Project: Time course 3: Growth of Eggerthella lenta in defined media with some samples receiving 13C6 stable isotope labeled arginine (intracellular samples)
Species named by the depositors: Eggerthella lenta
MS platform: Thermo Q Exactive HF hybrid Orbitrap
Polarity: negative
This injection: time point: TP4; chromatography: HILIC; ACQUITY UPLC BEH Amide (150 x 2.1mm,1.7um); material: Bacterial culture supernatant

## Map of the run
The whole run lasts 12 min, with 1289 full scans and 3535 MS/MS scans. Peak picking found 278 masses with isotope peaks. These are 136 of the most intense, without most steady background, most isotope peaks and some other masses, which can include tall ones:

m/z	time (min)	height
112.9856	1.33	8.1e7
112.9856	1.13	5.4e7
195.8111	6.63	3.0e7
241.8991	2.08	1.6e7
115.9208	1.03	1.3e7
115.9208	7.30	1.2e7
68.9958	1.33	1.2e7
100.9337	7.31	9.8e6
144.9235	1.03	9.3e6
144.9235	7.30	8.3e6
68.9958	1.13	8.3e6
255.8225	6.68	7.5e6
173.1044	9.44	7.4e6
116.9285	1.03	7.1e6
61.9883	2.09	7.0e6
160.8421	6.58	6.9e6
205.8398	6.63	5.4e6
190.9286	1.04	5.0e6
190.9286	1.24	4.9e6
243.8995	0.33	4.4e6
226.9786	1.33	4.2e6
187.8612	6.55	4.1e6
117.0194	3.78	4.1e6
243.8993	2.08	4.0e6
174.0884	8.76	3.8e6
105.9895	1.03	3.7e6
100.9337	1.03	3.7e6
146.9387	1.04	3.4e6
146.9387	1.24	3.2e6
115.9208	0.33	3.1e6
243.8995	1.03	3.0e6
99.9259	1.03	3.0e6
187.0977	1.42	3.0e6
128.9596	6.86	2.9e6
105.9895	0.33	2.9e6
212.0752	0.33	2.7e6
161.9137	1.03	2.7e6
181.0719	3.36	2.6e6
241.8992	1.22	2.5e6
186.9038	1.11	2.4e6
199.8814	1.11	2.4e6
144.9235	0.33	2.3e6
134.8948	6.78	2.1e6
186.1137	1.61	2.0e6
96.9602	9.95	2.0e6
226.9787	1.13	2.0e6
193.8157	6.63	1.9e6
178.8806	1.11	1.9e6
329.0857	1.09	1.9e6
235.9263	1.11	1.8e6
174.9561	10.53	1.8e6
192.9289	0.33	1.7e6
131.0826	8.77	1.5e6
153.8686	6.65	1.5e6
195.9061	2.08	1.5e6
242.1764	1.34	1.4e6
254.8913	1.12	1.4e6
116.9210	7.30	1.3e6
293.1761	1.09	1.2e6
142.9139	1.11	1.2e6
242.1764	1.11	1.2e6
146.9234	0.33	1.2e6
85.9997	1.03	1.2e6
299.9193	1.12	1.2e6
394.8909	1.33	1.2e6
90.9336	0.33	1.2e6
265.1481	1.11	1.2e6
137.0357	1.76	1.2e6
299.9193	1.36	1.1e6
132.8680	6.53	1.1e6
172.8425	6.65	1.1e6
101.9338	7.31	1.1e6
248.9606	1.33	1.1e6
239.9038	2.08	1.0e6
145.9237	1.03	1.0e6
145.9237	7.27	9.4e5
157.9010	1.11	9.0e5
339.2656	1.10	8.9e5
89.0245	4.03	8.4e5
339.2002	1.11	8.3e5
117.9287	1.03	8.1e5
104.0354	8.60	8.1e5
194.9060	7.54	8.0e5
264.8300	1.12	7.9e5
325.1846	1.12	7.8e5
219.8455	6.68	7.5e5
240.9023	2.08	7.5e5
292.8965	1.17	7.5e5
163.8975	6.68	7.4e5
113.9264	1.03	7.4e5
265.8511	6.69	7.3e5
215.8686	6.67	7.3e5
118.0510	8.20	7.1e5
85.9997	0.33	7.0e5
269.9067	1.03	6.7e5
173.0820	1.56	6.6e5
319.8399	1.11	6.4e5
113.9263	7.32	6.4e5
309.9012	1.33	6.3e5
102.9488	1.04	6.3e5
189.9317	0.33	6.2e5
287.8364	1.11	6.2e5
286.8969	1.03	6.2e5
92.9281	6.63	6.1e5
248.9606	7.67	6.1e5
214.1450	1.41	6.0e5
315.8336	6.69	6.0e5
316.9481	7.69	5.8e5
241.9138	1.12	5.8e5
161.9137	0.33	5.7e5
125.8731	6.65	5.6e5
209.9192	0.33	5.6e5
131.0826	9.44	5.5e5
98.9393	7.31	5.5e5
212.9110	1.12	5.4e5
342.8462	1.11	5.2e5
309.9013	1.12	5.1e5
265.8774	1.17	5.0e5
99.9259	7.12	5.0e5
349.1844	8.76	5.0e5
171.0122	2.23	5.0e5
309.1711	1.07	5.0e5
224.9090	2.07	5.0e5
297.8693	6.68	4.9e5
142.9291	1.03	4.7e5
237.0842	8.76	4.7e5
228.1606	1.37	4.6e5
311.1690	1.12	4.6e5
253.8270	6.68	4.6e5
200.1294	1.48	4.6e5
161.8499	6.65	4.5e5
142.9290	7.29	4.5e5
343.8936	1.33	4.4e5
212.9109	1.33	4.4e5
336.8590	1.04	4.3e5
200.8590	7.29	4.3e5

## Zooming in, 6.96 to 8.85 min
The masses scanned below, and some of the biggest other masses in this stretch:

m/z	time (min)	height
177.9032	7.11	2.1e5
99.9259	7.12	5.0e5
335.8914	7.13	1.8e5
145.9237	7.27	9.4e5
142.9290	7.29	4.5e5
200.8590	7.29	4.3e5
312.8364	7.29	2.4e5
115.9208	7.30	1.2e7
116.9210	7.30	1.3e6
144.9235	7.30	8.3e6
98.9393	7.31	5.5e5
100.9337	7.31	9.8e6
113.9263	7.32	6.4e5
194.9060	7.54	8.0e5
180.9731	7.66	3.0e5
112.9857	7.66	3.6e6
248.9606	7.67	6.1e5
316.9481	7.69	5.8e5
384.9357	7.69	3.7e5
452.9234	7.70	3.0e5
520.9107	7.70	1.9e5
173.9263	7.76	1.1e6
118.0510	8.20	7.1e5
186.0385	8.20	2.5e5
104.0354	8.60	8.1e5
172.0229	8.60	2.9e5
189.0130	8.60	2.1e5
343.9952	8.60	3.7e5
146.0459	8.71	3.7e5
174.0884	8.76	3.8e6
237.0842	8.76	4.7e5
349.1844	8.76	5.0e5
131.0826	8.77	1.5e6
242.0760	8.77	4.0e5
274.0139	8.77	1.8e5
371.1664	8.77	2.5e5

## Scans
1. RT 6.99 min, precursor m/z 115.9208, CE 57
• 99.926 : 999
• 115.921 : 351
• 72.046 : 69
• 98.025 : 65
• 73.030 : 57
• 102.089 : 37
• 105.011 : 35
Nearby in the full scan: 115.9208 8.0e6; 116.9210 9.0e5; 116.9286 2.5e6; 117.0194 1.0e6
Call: Unassigned.

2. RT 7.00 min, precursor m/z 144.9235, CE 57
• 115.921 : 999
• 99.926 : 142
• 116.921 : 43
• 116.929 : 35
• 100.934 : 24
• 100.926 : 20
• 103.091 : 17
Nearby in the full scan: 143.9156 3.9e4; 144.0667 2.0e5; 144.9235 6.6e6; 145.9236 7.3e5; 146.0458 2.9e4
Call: Reads as inorganic or metal-containing ion.

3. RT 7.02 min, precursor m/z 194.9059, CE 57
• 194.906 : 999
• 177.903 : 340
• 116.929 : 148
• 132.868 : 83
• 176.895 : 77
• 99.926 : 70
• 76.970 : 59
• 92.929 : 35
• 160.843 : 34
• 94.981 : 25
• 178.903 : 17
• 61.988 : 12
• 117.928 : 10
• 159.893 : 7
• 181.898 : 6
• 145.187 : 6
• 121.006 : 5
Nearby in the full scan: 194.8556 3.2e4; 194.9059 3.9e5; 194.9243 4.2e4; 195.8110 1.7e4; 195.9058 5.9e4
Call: Reads as inorganic or metal-containing ion.

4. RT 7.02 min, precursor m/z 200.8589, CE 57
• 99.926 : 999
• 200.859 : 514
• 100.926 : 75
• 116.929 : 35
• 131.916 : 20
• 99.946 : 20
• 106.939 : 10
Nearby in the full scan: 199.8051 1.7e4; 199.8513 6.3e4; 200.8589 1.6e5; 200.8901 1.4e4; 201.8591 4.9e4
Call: Reads as inorganic or metal-containing ion.

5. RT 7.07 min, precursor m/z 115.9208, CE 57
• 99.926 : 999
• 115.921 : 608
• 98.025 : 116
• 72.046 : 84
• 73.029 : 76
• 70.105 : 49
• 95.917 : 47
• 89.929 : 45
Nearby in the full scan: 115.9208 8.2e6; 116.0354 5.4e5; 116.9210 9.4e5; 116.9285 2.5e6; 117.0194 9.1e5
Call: Unassigned.

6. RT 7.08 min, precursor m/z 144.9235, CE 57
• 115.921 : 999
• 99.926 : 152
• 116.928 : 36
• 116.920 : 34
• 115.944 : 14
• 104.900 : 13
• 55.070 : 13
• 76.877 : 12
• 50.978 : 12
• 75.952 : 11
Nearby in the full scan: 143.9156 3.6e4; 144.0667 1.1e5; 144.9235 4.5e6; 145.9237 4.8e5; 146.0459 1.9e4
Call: Reads as inorganic or metal-containing ion.

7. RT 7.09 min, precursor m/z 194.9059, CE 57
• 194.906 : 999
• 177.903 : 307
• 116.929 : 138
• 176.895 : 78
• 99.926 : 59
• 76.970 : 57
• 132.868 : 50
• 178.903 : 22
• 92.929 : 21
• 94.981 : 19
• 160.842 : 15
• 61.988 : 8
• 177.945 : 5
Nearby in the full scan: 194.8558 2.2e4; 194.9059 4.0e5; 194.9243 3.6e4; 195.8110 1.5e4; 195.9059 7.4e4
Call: Reads as inorganic or metal-containing ion.

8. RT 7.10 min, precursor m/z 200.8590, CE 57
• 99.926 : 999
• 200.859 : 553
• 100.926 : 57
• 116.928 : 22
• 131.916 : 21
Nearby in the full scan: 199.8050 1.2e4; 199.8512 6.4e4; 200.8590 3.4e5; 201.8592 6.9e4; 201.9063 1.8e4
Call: Reads as inorganic or metal-containing ion.

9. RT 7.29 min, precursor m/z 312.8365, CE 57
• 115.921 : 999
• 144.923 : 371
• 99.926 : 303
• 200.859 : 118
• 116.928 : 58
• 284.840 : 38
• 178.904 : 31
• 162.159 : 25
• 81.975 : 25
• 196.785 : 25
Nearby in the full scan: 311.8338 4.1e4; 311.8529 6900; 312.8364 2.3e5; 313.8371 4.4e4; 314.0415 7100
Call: Reads as inorganic or metal-containing ion.

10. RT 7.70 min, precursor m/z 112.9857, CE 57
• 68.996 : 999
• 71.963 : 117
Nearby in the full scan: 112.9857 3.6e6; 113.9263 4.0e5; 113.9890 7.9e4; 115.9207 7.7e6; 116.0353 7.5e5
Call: Tentatively Trifluoroacetic acid, O=C(O)C(F)(F)F (C2HF3O2, [M-H]-).
Chance of each structure for C2HF3O2 [M-H]-: 51% Trifluoroacetic acid, O=C(O)C(F)(F)F | 5% 2,2-difluoro-2-hydroxyacetyl fluoride, O=C(F)C(O)(F)F | 4% 3,3,4-trifluorodioxetane, FC1OOC1(F)F | 40% none of these
Fragment ions: 68.996 CF3-

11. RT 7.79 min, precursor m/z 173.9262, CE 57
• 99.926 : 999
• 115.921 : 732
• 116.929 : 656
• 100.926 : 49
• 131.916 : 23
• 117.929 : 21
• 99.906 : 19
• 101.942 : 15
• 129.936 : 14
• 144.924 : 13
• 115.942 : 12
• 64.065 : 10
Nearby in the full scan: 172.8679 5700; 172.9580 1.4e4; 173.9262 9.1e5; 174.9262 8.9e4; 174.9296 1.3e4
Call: Reads as metal adduct ion.

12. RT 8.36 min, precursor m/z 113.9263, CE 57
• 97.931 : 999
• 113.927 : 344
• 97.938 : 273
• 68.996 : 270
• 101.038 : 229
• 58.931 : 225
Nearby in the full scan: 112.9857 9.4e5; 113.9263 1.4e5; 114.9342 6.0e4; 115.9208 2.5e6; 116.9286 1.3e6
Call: Reads as inorganic or metal-containing ion.

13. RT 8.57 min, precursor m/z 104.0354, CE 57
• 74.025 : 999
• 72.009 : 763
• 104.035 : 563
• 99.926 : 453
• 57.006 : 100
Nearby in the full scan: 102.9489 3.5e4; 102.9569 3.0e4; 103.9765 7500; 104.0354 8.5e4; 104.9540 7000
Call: C3H7NO3, seen as [M-H]-; assigned to SERINE, NC(CO)C(=O)O. Likely class: Carboxylic acids and derivatives.
Chance of each structure for C3H7NO3 [M-H]-: 92% SERINE, NC(CO)C(=O)O | 8% none of these
Fragment ions: 72.009 C2H2NO2- | 74.025 C2H4NO2- glycinate | 104.035 C3H6NO3- (precursor)

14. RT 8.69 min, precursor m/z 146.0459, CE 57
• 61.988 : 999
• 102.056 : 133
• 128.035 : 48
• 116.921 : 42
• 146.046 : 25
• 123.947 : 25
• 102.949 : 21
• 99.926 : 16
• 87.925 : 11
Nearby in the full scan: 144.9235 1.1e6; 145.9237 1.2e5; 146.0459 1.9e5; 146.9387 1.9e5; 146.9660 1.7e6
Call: Composition C5H8NO4-; not identified further. Likely class: Carboxylic acids and derivatives.
Fragment ions: 102.056 C4H8NO2- | 128.035 C5H6NO3- | 146.046 C5H8NO4- (precursor)

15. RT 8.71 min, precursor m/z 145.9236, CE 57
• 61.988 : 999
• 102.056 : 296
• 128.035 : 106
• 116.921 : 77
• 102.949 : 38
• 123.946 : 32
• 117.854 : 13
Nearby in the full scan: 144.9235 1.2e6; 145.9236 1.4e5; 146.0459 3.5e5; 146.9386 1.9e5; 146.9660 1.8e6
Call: Unassigned. The spectrum may be mixed.

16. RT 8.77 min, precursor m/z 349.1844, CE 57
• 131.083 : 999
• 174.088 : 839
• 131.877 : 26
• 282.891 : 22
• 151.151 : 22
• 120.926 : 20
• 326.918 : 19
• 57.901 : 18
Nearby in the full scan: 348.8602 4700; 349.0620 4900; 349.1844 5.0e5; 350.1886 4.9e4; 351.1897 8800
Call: Ion formula probably C12H25N6O6-. Likely class: Carboxylic acids and derivatives.
Fragment ions: 131.083 C5H11N2O2- | 174.088 C6H12N3O3-

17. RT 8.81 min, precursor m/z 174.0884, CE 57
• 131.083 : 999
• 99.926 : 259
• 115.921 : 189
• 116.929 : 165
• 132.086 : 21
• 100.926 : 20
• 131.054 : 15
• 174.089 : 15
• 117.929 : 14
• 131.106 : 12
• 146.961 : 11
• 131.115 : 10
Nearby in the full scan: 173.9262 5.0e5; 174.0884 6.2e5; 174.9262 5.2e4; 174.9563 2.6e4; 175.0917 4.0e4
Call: Likely Citrulline, NC(=O)NCCCC(N)C(=O)O (C6H13N3O3, [M-H]-). Likely class: Carboxylic acids and derivatives.
Chance of each structure for C6H13N3O3 [M-H]-: 88% Citrulline, NC(=O)NCCCC(N)C(=O)O | 12% none of these
Fragment ions: 131.083 C5H11N2O2- | 174.089 C6H12N3O3- (precursor)

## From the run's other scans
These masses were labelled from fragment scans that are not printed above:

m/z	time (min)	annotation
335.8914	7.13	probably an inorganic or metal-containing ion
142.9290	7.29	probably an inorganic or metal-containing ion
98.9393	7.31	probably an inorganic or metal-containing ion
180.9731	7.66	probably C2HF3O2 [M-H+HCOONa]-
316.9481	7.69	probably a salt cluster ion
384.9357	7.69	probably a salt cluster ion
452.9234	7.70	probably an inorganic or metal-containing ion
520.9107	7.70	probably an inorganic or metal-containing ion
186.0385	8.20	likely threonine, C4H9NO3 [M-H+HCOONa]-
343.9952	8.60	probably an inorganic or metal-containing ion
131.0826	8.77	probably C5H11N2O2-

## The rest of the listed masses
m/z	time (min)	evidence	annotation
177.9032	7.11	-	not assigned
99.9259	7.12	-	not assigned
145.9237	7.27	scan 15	not assigned
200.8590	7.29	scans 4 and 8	probably an inorganic or metal-containing ion
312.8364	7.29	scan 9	probably an inorganic or metal-containing ion
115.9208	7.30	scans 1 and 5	not assigned
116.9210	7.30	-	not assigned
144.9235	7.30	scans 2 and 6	probably an inorganic or metal-containing ion
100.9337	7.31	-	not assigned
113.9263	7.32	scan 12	probably an inorganic or metal-containing ion
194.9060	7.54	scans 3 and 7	probably an inorganic or metal-containing ion
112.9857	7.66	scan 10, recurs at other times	tentatively Trifluoroacetic acid, C2HF3O2 [M-H]-, usually a lab contaminant (perhaps background, or a peak's tail)
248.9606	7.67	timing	probably [2M+Na-2H]- of the molecule that gives 180.9731 (C2HF3O2)
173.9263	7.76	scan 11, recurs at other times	probably a metal adduct ion (perhaps background, or a peak's tail)
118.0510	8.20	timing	probably [M-H]- of the molecule that gives 186.0385 (likely threonine)
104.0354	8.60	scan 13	SERINE, C3H7NO3 [M-H]-
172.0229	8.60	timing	probably [M-H+HCOONa]- of the molecule that gives 104.0354 (SERINE)
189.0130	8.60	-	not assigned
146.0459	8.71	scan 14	C5H8NO4-
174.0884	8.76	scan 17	likely Citrulline, C6H13N3O3 [M-H]-
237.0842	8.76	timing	probably [M+NO3]- of the molecule that gives 174.0884 (likely Citrulline)
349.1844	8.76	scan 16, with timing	probably [2M-H]- of the molecule that gives 174.0884 (likely Citrulline)
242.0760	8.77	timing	probably [M-H+HCOONa]- of the molecule that gives 174.0884 (likely Citrulline)
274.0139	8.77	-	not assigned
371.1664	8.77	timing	probably [2M+Na-2H]- of the molecule that gives 174.0884 (likely Citrulline)

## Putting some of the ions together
- At 7.66 min, 2 masses probably come from one molecule, C2HF3O2: 180.9731 [M-H+HCOONa]- and 248.9606 [2M+Na-2H]-.
- At 8.20 min, 2 masses probably come from one molecule, likely threonine (C4H9NO3): 186.0385 [M-H+HCOONa]- and 118.0510 [M-H]-.
- At 8.60 min, 2 masses probably come from one molecule, SERINE (C3H7NO3): 104.0354 [M-H]- and 172.0229 [M-H+HCOONa]-.
- At 8.76 min, 5 masses probably come from one molecule, likely Citrulline (C6H13N3O3): 174.0884 [M-H]-, 237.0842 [M+NO3]-, 242.0760 [M-H+HCOONa]-, 349.1844 [2M-H]- and 371.1664 [2M+Na-2H]-.